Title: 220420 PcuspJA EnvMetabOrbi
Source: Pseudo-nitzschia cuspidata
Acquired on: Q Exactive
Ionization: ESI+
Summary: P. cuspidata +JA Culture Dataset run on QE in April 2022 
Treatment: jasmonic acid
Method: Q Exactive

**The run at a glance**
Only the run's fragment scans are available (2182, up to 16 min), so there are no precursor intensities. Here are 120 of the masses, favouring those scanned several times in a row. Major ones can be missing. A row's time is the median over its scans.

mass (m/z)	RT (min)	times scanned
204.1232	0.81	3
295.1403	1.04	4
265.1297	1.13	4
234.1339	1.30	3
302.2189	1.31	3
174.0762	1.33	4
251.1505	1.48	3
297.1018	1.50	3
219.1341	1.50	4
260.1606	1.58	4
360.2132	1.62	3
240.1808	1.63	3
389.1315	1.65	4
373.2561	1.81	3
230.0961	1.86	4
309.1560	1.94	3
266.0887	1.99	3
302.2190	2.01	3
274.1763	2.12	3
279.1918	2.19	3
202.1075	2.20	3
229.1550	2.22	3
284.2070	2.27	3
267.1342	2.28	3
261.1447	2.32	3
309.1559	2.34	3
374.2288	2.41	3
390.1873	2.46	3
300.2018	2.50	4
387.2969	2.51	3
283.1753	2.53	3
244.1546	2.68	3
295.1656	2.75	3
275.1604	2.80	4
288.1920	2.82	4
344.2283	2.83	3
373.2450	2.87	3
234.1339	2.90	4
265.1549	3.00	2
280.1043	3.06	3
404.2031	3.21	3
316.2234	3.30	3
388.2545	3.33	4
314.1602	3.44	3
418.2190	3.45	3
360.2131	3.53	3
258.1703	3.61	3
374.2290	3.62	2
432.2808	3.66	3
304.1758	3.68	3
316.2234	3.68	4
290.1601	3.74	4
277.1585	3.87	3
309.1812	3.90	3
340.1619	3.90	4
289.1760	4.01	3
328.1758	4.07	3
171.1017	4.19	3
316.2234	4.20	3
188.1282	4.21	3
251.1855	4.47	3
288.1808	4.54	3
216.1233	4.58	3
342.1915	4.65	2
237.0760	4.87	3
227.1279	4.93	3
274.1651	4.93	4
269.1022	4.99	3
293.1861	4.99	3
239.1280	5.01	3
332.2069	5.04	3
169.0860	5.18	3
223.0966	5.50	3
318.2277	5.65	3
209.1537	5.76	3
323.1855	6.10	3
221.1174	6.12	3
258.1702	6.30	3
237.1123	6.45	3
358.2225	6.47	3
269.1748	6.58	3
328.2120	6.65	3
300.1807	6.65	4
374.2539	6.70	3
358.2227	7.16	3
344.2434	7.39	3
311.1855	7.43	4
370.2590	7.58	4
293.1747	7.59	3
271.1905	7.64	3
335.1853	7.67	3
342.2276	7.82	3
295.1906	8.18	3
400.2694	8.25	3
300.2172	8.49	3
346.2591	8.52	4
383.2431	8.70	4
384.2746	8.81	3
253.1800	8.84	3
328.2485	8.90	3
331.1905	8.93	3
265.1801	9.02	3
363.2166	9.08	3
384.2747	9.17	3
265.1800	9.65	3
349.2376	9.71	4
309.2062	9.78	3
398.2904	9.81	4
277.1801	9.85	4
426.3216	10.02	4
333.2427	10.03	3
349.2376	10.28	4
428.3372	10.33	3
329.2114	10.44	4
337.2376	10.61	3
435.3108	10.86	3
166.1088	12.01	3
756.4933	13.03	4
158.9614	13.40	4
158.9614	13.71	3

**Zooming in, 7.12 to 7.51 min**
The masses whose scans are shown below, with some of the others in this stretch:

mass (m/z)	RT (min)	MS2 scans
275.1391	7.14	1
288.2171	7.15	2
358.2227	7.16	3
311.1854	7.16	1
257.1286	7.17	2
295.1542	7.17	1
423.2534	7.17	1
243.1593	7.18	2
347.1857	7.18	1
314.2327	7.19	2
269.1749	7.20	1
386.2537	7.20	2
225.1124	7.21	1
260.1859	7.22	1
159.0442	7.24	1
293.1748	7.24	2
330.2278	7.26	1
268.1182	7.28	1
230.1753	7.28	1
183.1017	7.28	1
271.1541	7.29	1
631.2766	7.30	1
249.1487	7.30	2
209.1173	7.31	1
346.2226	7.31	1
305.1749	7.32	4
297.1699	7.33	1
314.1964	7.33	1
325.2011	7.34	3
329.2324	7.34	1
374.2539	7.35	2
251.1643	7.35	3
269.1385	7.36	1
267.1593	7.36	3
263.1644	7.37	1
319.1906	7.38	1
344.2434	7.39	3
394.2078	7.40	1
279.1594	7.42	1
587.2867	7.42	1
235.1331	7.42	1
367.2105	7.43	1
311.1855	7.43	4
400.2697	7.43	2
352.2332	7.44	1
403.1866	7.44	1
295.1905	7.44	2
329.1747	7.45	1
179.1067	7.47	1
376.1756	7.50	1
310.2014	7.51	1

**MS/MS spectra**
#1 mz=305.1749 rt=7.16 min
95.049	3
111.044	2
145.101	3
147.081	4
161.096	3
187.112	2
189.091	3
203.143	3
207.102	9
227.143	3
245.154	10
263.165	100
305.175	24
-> The ion is C18H25O4+.
Fragment ions:
  m/z 305.175 C18H25O4+ precursor
  m/z 263.165 C16H23O3+ loss of C2H2O
  m/z 245.154 C16H21O2+ loss of C2H4O2
  m/z 207.102 C12H15O3+ loss of C6H10O
  m/z 147.081 C10H11O+

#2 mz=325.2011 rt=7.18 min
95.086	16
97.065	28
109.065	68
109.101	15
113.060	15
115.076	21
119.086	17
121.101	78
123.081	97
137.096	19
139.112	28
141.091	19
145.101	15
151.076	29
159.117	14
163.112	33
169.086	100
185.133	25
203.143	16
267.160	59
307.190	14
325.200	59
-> The ion is C18H29O5+.
Fragment ions:
  m/z 325.200 C18H29O5+ precursor
  m/z 307.190 C18H27O4+ loss of H2O
  m/z 267.160 C15H23O4+ loss of C3H6O
  m/z 203.143 C14H19O+
  m/z 169.086 C9H13O3+
  m/z 163.112 C11H15O+
  m/z 159.117 C12H15+
  m/z 151.076 C9H11O2+
  m/z 145.101 C11H13+
  m/z 141.091 C8H13O2+
  m/z 139.112 C9H15O+
  m/z 119.086 C9H11+
  m/z 115.076 C6H11O2+
  m/z 113.060 C6H9O2+
  m/z 109.101 C8H13+
  m/z 109.065 C7H9O+
  m/z 97.065 C6H9O+
  m/z 95.086 C7H11+

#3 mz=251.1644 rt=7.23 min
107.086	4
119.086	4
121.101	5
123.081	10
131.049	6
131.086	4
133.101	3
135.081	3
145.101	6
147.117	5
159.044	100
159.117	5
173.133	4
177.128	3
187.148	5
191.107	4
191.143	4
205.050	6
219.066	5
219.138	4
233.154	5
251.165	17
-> Ion C15H23O3+, likely [M+H]+ of C15H22O3; structure open. Much of the strong signal is not assigned to this ion.

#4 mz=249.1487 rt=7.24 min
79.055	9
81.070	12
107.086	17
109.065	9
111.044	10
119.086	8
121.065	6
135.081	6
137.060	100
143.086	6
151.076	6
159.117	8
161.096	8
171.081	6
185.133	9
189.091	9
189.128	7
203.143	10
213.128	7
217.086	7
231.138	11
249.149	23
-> The ion is C15H21O3+.
Fragment ions:
  m/z 249.149 C15H21O3+ precursor
  m/z 231.138 C15H19O2+ loss of H2O
  m/z 213.128 C15H17O+ loss of 2 H2O
  m/z 203.143 C14H19O+ loss of CH2O2
  m/z 189.128 C13H17O+ loss of C2H4O2
  m/z 189.091 C12H13O2+ loss of C3H8O
  m/z 185.133 C14H17+ loss of CH2O2 + H2O
  m/z 171.081 C12H11O+
  m/z 161.096 C11H13O+ loss of C4H8O2
  m/z 159.117 C12H15+ loss of C3H6O3
  m/z 151.076 C9H11O2+ loss of C6H10O
  m/z 143.086 C11H11+
  m/z 137.060 C8H9O2+
  m/z 135.081 C9H11O+
  m/z 121.065 C8H9O+
  m/z 119.086 C9H11+
  m/z 111.044 C6H7O2+
  m/z 109.065 C7H9O+
  m/z 107.086 C8H11+
  m/z 81.070 C6H9+
  m/z 79.055 C6H7+

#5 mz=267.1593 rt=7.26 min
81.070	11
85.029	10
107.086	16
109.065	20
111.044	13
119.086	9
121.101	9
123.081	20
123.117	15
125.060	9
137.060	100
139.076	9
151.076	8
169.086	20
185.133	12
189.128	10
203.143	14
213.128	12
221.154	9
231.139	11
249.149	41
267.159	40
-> The ion is C15H23O4+.
Fragment ions:
  m/z 267.159 C15H23O4+ precursor
  m/z 249.149 C15H21O3+ loss of H2O
  m/z 231.139 C15H19O2+ loss of 2 H2O
  m/z 221.154 C14H21O2+ loss of CH2O2
  m/z 213.128 C15H17O+ loss of 3 H2O
  m/z 203.143 C14H19O+ loss of CH2O2 + H2O
  m/z 189.128 C13H17O+ loss of C2H6O3
  m/z 185.133 C14H17+
  m/z 169.086 C9H13O3+ loss of C6H10O
  m/z 151.076 C9H11O2+
  m/z 139.076 C8H11O2+
  m/z 137.060 C8H9O2+
  m/z 125.060 C7H9O2+
  m/z 123.117 C9H15+
  m/z 119.086 C9H11+
  m/z 111.044 C6H7O2+
  m/z 109.065 C7H9O+
  m/z 107.086 C8H11+
  m/z 85.029 C4H5O2+
  m/z 81.070 C6H9+

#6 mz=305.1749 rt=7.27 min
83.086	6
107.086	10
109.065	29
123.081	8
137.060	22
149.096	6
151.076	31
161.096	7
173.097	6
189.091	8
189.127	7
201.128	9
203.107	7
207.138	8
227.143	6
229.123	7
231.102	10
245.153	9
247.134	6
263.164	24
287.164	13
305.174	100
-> The ion is C18H25O4+.
Fragment ions:
  m/z 305.174 C18H25O4+ precursor
  m/z 287.164 C18H23O3+ loss of H2O
  m/z 263.164 C16H23O3+ loss of C2H2O
  m/z 247.134 C15H19O3+ loss of C3H6O
  m/z 245.153 C16H21O2+ loss of C2H4O2
  m/z 231.102 C14H15O3+ loss of C4H10O
  m/z 229.123 C15H17O2+ loss of C3H8O2
  m/z 227.143 C16H19O+ loss of C2H6O3
  m/z 207.138 C13H19O2+ loss of C5H6O2
  m/z 203.107 C13H15O2+
  m/z 201.128 C14H17O+
  m/z 189.127 C13H17O+
  m/z 189.091 C12H13O2+
  m/z 173.097 C12H13O+
  m/z 161.096 C11H13O+
  m/z 151.076 C9H11O2+
  m/z 149.096 C10H13O+
  m/z 137.060 C8H9O2+
  m/z 109.065 C7H9O+
  m/z 107.086 C8H11+
  m/z 83.086 C6H11+

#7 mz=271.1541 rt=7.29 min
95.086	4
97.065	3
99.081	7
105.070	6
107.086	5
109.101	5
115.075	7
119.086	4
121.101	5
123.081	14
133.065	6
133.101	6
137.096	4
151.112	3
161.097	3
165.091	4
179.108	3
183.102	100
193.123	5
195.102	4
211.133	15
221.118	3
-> Ion C14H23O5+, likely [M+H]+ of C14H22O5; structure open.
Fragment ions:
  m/z 211.133 C12H19O3+ loss of C2H4O2
  m/z 195.102 C11H15O3+ loss of C3H8O2
  m/z 193.123 C12H17O2+ loss of C2H6O3
  m/z 183.102 C10H15O3+ loss of C4H8O2
  m/z 165.091 C10H13O2+
  m/z 133.065 C9H9O+
  m/z 119.086 C9H11+
  m/z 115.075 C6H11O2+
  m/z 109.101 C8H13+
  m/z 107.086 C8H11+
  m/z 105.070 C8H9+
  m/z 99.081 C6H11O+
  m/z 95.086 C7H11+

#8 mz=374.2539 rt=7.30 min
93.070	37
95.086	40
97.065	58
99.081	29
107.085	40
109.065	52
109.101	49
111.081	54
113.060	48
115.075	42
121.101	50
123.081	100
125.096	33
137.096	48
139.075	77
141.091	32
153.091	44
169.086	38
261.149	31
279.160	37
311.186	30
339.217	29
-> Ion C19H36NO6+, likely [M+NH4]+ of C19H32O6; structure open.
Fragment ions:
  m/z 339.217 C19H31O5+ loss of H2O + NH3
  m/z 311.186 C17H27O5+
  m/z 279.160 C16H23O4+
  m/z 261.149 C16H21O3+
  m/z 169.086 C9H13O3+
  m/z 153.091 C9H13O2+
  m/z 141.091 C8H13O2+
  m/z 139.075 C8H11O2+
  m/z 125.096 C8H13O+
  m/z 115.075 C6H11O2+
  m/z 113.060 C6H9O2+
  m/z 111.081 C7H11O+
  m/z 109.101 C8H13+
  m/z 109.065 C7H9O+
  m/z 107.085 C8H11+
  m/z 99.081 C6H11O+
  m/z 97.065 C6H9O+
  m/z 95.086 C7H11+
  m/z 93.070 C7H9+

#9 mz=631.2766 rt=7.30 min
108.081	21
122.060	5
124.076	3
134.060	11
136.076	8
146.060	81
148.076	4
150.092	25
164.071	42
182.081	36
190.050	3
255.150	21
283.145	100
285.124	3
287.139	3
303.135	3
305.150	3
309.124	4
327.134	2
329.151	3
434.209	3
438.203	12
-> Ion C34H39N4O8+, likely [M+H]+ of C34H38N4O8; structure open.
Fragment ions:
  m/z 438.203 C24H28N3O5+
  m/z 309.124 C18H17N2O3+
  m/z 283.145 C17H19N2O2+
  m/z 255.150 C16H19N2O+
  m/z 182.081 C9H12NO3+
  m/z 164.071 C9H10NO2+
  m/z 150.092 C9H12NO+
  m/z 146.060 C9H8NO+
  m/z 136.076 C8H10NO+
  m/z 134.060 C8H8NO+
  m/z 122.060 C7H8NO+
  m/z 108.081 C7H10N+
Chance of each structure for C34H38N4O8 [M+H]+:
  0.13 Brassica napus non-fluorescent chlorophyll catabolite 3, C=CC1=C(C)C(Cc2[nH]c(C3c4[nH]c(Cc5[nH]c(C=O)c(C)c5CCO)c(C)c4C(=O)C3C(=O)O)c(CCC(=O)O)c2C)NC1=O
  0.11 CCc1c(Cc2[nH]c3c(c2C)C(=O)C(C(=O)O)C3c2[nH]c(CC3NC(=O)C(C4CO4)=C3C)c(C)c2CCC(=O)O)[nH]c(C=O)c1C (in silico)
  0.76 other

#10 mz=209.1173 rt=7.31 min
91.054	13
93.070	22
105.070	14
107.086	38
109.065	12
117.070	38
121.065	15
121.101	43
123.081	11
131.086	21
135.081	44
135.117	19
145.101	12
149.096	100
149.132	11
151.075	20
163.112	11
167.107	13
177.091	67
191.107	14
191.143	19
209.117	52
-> Level 3: related to the [M+H]+ ion of Methyl jasmonate, CCC=CCC1C(=O)CCC1CC(=O)OC, with -CH4 (-16.0313 Da). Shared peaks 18, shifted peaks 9. Formula C12H16O3, [M+H]+. The link is tentative.
Fragment ions:
  m/z 209.117 C12H17O3+ precursor
  m/z 191.107 C12H15O2+ loss of H2O
  m/z 177.091 C11H13O2+ loss of CH4O
  m/z 151.075 C9H11O2+ loss of C3H6O
  m/z 149.096 C10H13O+ loss of C2H4O2
  m/z 145.101 C11H13+ loss of CH2O2 + H2O
  m/z 135.081 C9H11O+ loss of C3H6O2
  m/z 131.086 C10H11+ loss of C2H6O3
  m/z 117.070 C9H9+ loss of C3H8O3
  m/z 109.065 C7H9O+
  m/z 107.086 C8H11+
  m/z 105.070 C8H9+
  m/z 93.070 C7H9+
  m/z 91.054 C7H7+

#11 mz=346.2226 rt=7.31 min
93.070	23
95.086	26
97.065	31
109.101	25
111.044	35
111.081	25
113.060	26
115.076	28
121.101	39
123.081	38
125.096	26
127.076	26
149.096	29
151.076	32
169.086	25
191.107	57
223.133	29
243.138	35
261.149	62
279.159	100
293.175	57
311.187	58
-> Tentative composition C17H32NO6+.
Fragment ions:
  m/z 293.175 C17H25O4+ loss of 2 H2O + NH3
  m/z 279.159 C16H23O4+
  m/z 261.149 C16H21O3+
  m/z 243.138 C16H19O2+
  m/z 169.086 C9H13O3+
  m/z 151.076 C9H11O2+
  m/z 149.096 C10H13O+
  m/z 127.076 C7H11O2+
  m/z 125.096 C8H13O+
  m/z 115.076 C6H11O2+
  m/z 113.060 C6H9O2+
  m/z 111.081 C7H11O+
  m/z 111.044 C6H7O2+
  m/z 109.101 C8H13+
  m/z 97.065 C6H9O+
  m/z 95.086 C7H11+
  m/z 93.070 C7H9+

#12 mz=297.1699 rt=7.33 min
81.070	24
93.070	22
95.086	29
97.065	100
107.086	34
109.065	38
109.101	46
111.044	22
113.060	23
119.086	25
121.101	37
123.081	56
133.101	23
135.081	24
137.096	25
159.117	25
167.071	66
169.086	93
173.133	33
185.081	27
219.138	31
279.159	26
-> The ion is C16H25O5+.
Fragment ions:
  m/z 279.159 C16H23O4+ loss of H2O
  m/z 219.138 C14H19O2+ loss of C2H6O3
  m/z 185.081 C9H13O4+
  m/z 173.133 C13H17+
  m/z 169.086 C9H13O3+
  m/z 167.071 C9H11O3+
  m/z 159.117 C12H15+
  m/z 135.081 C9H11O+
  m/z 119.086 C9H11+
  m/z 113.060 C6H9O2+
  m/z 111.044 C6H7O2+
  m/z 109.101 C8H13+
  m/z 109.065 C7H9O+
  m/z 107.086 C8H11+
  m/z 97.065 C6H9O+
  m/z 95.086 C7H11+
  m/z 93.070 C7H9+
  m/z 81.070 C6H9+

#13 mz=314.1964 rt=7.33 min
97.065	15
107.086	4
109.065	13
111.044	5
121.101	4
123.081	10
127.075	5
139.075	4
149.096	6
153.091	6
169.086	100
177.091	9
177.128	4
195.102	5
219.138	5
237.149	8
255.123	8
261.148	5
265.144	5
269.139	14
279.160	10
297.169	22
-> Ion C16H28NO5+, likely [M+NH4]+ of C16H24O5; structure open.
Fragment ions:
  m/z 297.169 C16H25O5+ loss of NH3
  m/z 279.160 C16H23O4+ loss of H2O + NH3
  m/z 269.139 C14H21O5+ loss of C2H7N
  m/z 265.144 C15H21O4+
  m/z 261.148 C16H21O3+ loss of 2 H2O + NH3
  m/z 255.123 C13H19O5+ loss of C3H9N
  m/z 237.149 C14H21O3+ loss of C2H7NO2
  m/z 219.138 C14H19O2+
  m/z 195.102 C11H15O3+
  m/z 177.128 C12H17O+
  m/z 169.086 C9H13O3+
  m/z 153.091 C9H13O2+
  m/z 149.096 C10H13O+
  m/z 139.075 C8H11O2+
  m/z 127.075 C7H11O2+
  m/z 111.044 C6H7O2+
  m/z 109.065 C7H9O+
  m/z 107.086 C8H11+
  m/z 97.065 C6H9O+

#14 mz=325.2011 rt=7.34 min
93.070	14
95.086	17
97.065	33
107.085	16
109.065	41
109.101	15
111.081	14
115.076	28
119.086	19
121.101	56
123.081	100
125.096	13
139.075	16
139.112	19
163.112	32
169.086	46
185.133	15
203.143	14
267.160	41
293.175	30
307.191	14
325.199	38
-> The ion is C18H29O5+.
Fragment ions:
  m/z 325.199 C18H29O5+ precursor
  m/z 307.191 C18H27O4+ loss of H2O
  m/z 293.175 C17H25O4+ loss of CH4O
  m/z 267.160 C15H23O4+ loss of C3H6O
  m/z 203.143 C14H19O+
  m/z 169.086 C9H13O3+
  m/z 163.112 C11H15O+
  m/z 139.112 C9H15O+
  m/z 139.075 C8H11O2+
  m/z 125.096 C8H13O+
  m/z 119.086 C9H11+
  m/z 115.076 C6H11O2+
  m/z 111.081 C7H11O+
  m/z 109.101 C8H13+
  m/z 109.065 C7H9O+
  m/z 107.085 C8H11+
  m/z 97.065 C6H9O+
  m/z 95.086 C7H11+
  m/z 93.070 C7H9+

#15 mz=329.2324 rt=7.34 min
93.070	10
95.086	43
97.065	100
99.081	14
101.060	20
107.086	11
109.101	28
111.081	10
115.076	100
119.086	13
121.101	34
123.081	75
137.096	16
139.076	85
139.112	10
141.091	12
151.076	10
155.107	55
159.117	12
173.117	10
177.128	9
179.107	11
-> The ion is C18H33O5+.
Fragment ions:
  m/z 179.107 C11H15O2+
  m/z 177.128 C12H17O+
  m/z 173.117 C9H17O3+
  m/z 159.117 C12H15+
  m/z 155.107 C9H15O2+
  m/z 151.076 C9H11O2+
  m/z 141.091 C8H13O2+
  m/z 139.112 C9H15O+
  m/z 139.076 C8H11O2+
  m/z 119.086 C9H11+
  m/z 115.076 C6H11O2+
  m/z 111.081 C7H11O+
  m/z 109.101 C8H13+
  m/z 107.086 C8H11+
  m/z 101.060 C5H9O2+
  m/z 99.081 C6H11O+
  m/z 97.065 C6H9O+
  m/z 95.086 C7H11+
  m/z 93.070 C7H9+

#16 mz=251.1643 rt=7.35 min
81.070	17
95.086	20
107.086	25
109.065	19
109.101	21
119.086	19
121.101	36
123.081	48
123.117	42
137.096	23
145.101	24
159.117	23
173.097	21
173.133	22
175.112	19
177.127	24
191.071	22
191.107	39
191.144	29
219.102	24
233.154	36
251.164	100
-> The ion is C15H23O3+.
Fragment ions:
  m/z 251.164 C15H23O3+ precursor
  m/z 233.154 C15H21O2+ loss of H2O
  m/z 191.144 C13H19O+ loss of C2H4O2
  m/z 191.107 C12H15O2+ loss of C3H8O
  m/z 177.127 C12H17O+ loss of C3H6O2
  m/z 175.112 C12H15O+ loss of C3H8O2
  m/z 173.133 C13H17+ loss of C2H6O3
  m/z 173.097 C12H13O+
  m/z 159.117 C12H15+ loss of C3H8O3
  m/z 145.101 C11H13+
  m/z 123.117 C9H15+
  m/z 119.086 C9H11+
  m/z 109.101 C8H13+
  m/z 109.065 C7H9O+
  m/z 107.086 C8H11+
  m/z 95.086 C7H11+
  m/z 81.070 C6H9+

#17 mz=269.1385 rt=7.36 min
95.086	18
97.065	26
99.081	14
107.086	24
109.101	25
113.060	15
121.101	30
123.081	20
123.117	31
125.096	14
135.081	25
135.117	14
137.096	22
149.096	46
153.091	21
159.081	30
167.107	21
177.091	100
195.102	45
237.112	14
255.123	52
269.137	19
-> The ion is C14H21O5+.
Fragment ions:
  m/z 269.137 C14H21O5+ precursor
  m/z 255.123 C13H19O5+ loss of CH2
  m/z 237.112 C13H17O4+ loss of CH4O
  m/z 195.102 C11H15O3+ loss of C3H6O2
  m/z 177.091 C11H13O2+ loss of C3H8O3
  m/z 167.107 C10H15O2+
  m/z 159.081 C11H11O+
  m/z 153.091 C9H13O2+
  m/z 149.096 C10H13O+
  m/z 135.117 C10H15+
  m/z 135.081 C9H11O+
  m/z 125.096 C8H13O+
  m/z 123.117 C9H15+
  m/z 113.060 C6H9O2+
  m/z 109.101 C8H13+
  m/z 107.086 C8H11+
  m/z 99.081 C6H11O+
  m/z 97.065 C6H9O+
  m/z 95.086 C7H11+

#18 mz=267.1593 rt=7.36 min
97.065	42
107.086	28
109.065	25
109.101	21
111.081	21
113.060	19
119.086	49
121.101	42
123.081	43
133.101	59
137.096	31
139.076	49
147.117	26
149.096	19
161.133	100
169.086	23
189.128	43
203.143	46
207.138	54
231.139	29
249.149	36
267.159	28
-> The ion is C15H23O4+.
Fragment ions:
  m/z 267.159 C15H23O4+ precursor
  m/z 249.149 C15H21O3+ loss of H2O
  m/z 231.139 C15H19O2+ loss of 2 H2O
  m/z 207.138 C13H19O2+ loss of C2H4O2
  m/z 203.143 C14H19O+ loss of CH2O2 + H2O
  m/z 189.128 C13H17O+ loss of C2H6O3
  m/z 169.086 C9H13O3+ loss of C6H10O
  m/z 161.133 C12H17+
  m/z 149.096 C10H13O+
  m/z 147.117 C11H15+
  m/z 139.076 C8H11O2+
  m/z 119.086 C9H11+
  m/z 113.060 C6H9O2+
  m/z 111.081 C7H11O+
  m/z 109.101 C8H13+
  m/z 109.065 C7H9O+
  m/z 107.086 C8H11+
  m/z 97.065 C6H9O+

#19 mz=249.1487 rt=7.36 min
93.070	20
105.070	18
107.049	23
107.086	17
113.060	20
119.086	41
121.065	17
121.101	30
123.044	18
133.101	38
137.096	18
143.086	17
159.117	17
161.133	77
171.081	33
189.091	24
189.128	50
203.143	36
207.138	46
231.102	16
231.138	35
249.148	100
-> The ion is C15H21O3+.
Fragment ions:
  m/z 249.148 C15H21O3+ precursor
  m/z 231.138 C15H19O2+ loss of H2O
  m/z 207.138 C13H19O2+ loss of C2H2O
  m/z 203.143 C14H19O+ loss of CH2O2
  m/z 189.128 C13H17O+ loss of C2H4O2
  m/z 189.091 C12H13O2+ loss of C3H8O
  m/z 171.081 C12H11O+
  m/z 161.133 C12H17+ loss of C3H4O3
  m/z 159.117 C12H15+ loss of C3H6O3
  m/z 143.086 C11H11+
  m/z 123.044 C7H7O2+
  m/z 121.065 C8H9O+
  m/z 119.086 C9H11+
  m/z 113.060 C6H9O2+
  m/z 107.086 C8H11+
  m/z 107.049 C7H7O+
  m/z 105.070 C8H9+
  m/z 93.070 C7H9+

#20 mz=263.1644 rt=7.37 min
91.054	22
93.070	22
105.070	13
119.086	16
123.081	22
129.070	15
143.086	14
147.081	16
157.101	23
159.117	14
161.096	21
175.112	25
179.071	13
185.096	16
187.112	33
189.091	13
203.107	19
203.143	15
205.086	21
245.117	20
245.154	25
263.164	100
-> The ion is C16H23O3+.
Fragment ions:
  m/z 263.164 C16H23O3+ precursor
  m/z 245.154 C16H21O2+ loss of H2O
  m/z 205.086 C12H13O3+ loss of C4H10
  m/z 203.143 C14H19O+ loss of C2H4O2
  m/z 203.107 C13H15O2+ loss of C3H8O
  m/z 189.091 C12H13O2+ loss of C4H10O
  m/z 187.112 C13H15O+ loss of C3H8O2
  m/z 185.096 C13H13O+
  m/z 179.071 C10H11O3+ loss of C6H12
  m/z 175.112 C12H15O+ loss of C4H8O2
  m/z 161.096 C11H13O+
  m/z 159.117 C12H15+
  m/z 157.101 C12H13+
  m/z 147.081 C10H11O+
  m/z 143.086 C11H11+
  m/z 129.070 C10H9+
  m/z 119.086 C9H11+
  m/z 105.070 C8H9+
  m/z 93.070 C7H9+
  m/z 91.054 C7H7+

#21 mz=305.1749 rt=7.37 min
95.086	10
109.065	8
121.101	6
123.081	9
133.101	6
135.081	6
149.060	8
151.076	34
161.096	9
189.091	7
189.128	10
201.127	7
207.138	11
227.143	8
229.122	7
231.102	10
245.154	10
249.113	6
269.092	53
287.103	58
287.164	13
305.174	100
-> The ion is C18H25O4+.
Fragment ions:
  m/z 305.174 C18H25O4+ precursor
  m/z 287.164 C18H23O3+ loss of H2O
  m/z 249.113 C14H17O4+ loss of C4H8
  m/z 245.154 C16H21O2+ loss of C2H4O2
  m/z 231.102 C14H15O3+ loss of C4H10O
  m/z 229.122 C15H17O2+ loss of C3H8O2
  m/z 227.143 C16H19O+ loss of C2H6O3
  m/z 207.138 C13H19O2+ loss of C5H6O2
  m/z 201.127 C14H17O+
  m/z 189.128 C13H17O+
  m/z 189.091 C12H13O2+
  m/z 161.096 C11H13O+
  m/z 151.076 C9H11O2+
  m/z 149.060 C9H9O2+
  m/z 135.081 C9H11O+
  m/z 109.065 C7H9O+
  m/z 95.086 C7H11+

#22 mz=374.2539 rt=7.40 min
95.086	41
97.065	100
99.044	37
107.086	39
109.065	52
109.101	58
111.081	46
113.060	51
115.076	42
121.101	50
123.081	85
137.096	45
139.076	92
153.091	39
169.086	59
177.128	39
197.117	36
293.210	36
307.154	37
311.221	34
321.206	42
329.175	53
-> Ion C19H36NO6+, likely [M+NH4]+ of C19H32O6; structure open.
Fragment ions:
  m/z 321.206 C19H29O4+ loss of 2 H2O + NH3
  m/z 197.117 C11H17O3+
  m/z 177.128 C12H17O+
  m/z 169.086 C9H13O3+
  m/z 153.091 C9H13O2+
  m/z 139.076 C8H11O2+
  m/z 115.076 C6H11O2+
  m/z 113.060 C6H9O2+
  m/z 111.081 C7H11O+
  m/z 109.101 C8H13+
  m/z 109.065 C7H9O+
  m/z 107.086 C8H11+
  m/z 99.044 C5H7O2+
  m/z 97.065 C6H9O+
  m/z 95.086 C7H11+
Chance of each structure for C19H32O6 [M+NH4]+:
  0.19 Octalactin A, CC(C)C(O)CC1OC1(C)C(=O)C(C)C1CCC(C)C(O)CC(=O)O1
  0.04 CCC(OO)C1CC(C=CC=CCCCCCCCC(=O)OC)OO1
  0.77 other

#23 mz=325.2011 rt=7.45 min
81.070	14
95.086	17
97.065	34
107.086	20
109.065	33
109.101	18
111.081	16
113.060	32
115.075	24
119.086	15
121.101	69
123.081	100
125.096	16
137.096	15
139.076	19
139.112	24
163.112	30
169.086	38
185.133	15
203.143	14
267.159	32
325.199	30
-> The ion is C18H29O5+.
Fragment ions:
  m/z 325.199 C18H29O5+ precursor
  m/z 267.159 C15H23O4+ loss of C3H6O
  m/z 203.143 C14H19O+
  m/z 169.086 C9H13O3+
  m/z 163.112 C11H15O+
  m/z 139.112 C9H15O+
  m/z 139.076 C8H11O2+
  m/z 125.096 C8H13O+
  m/z 119.086 C9H11+
  m/z 115.075 C6H11O2+
  m/z 113.060 C6H9O2+
  m/z 111.081 C7H11O+
  m/z 109.101 C8H13+
  m/z 109.065 C7H9O+
  m/z 107.086 C8H11+
  m/z 97.065 C6H9O+
  m/z 95.086 C7H11+
  m/z 81.070 C6H9+

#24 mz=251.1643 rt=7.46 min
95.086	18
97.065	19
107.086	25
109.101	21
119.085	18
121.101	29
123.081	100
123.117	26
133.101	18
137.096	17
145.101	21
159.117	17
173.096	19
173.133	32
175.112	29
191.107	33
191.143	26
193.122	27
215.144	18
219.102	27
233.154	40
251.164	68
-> The ion is C15H23O3+.
Fragment ions:
  m/z 251.164 C15H23O3+ precursor
  m/z 233.154 C15H21O2+ loss of H2O
  m/z 215.144 C15H19O+ loss of 2 H2O
  m/z 193.122 C12H17O2+ loss of C3H6O
  m/z 191.143 C13H19O+ loss of C2H4O2
  m/z 191.107 C12H15O2+ loss of C3H8O
  m/z 175.112 C12H15O+ loss of C3H8O2
  m/z 173.133 C13H17+ loss of C2H6O3
  m/z 173.096 C12H13O+
  m/z 159.117 C12H15+ loss of C3H8O3
  m/z 145.101 C11H13+
  m/z 123.117 C9H15+
  m/z 119.085 C9H11+
  m/z 109.101 C8H13+
  m/z 107.086 C8H11+
  m/z 97.065 C6H9O+
  m/z 95.086 C7H11+

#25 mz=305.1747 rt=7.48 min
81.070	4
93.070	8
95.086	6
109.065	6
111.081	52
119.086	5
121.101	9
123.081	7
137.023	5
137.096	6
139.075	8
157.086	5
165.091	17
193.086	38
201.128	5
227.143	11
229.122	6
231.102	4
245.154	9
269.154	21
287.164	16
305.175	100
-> The ion is C18H25O4+.
Fragment ions:
  m/z 305.175 C18H25O4+ precursor
  m/z 287.164 C18H23O3+ loss of H2O
  m/z 269.154 C18H21O2+ loss of 2 H2O
  m/z 245.154 C16H21O2+ loss of C2H4O2
  m/z 231.102 C14H15O3+ loss of C4H10O
  m/z 229.122 C15H17O2+ loss of C3H8O2
  m/z 227.143 C16H19O+ loss of C2H6O3
  m/z 201.128 C14H17O+
  m/z 193.086 C11H13O3+
  m/z 165.091 C10H13O2+
  m/z 157.086 C8H13O3+
  m/z 139.075 C8H11O2+
  m/z 137.023 C7H5O3+
  m/z 119.086 C9H11+
  m/z 111.081 C7H11O+
  m/z 109.065 C7H9O+
  m/z 95.086 C7H11+
  m/z 93.070 C7H9+
  m/z 81.070 C6H9+

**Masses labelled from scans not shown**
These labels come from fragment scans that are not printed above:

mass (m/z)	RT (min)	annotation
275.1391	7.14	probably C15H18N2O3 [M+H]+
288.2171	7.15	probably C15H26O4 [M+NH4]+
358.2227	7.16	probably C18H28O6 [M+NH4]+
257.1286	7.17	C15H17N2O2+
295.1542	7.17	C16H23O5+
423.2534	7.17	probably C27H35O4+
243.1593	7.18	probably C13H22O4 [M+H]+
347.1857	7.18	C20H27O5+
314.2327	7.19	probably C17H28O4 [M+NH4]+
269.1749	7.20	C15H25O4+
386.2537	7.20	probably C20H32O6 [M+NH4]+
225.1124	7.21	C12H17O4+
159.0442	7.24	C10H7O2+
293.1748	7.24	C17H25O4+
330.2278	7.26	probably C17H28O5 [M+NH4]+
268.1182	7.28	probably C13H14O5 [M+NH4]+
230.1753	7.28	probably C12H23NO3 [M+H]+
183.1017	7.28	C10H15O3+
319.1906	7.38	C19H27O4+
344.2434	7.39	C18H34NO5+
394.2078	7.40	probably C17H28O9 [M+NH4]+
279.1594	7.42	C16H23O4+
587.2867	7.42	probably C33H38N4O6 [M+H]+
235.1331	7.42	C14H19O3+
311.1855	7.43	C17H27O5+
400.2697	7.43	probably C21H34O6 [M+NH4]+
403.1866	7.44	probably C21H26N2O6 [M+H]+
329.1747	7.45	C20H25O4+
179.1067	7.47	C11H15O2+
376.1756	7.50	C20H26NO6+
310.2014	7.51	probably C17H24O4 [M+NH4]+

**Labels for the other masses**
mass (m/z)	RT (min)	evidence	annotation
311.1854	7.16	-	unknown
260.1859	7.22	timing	probably [M+NH4]+ of the molecule that gives 243.1593 (C13H22O4)
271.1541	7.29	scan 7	probably C14H22O5 [M+H]+
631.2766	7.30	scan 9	probably C34H38N4O8 [M+H]+
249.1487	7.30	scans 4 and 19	C15H21O3+
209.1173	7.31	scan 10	probably C12H16O3 [M+H]+
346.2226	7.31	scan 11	tentatively C17H32NO6+
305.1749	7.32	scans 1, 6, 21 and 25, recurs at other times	C18H25O4+ (perhaps background, or a peak's tail)
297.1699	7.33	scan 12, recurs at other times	C16H25O5+ (perhaps background, or a peak's tail)
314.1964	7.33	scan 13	probably C16H24O5 [M+NH4]+
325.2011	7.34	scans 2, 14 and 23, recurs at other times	C18H29O5+ (perhaps background, or a peak's tail)
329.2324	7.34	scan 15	C18H33O5+
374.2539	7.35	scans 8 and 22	probably C19H32O6 [M+NH4]+
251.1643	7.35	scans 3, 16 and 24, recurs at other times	probably C15H22O3 [M+H]+ (the spectrum may be mixed) (perhaps background, or a peak's tail)
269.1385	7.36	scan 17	C14H21O5+
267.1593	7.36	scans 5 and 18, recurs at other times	C15H23O4+ (perhaps background, or a peak's tail)
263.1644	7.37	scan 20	C16H23O3+
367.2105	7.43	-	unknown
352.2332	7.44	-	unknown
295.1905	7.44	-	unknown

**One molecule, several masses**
- At 7.18 min, 2 masses probably come from one molecule, C13H22O4: 243.1593 [M+H]+ and 260.1859 [M+NH4]+.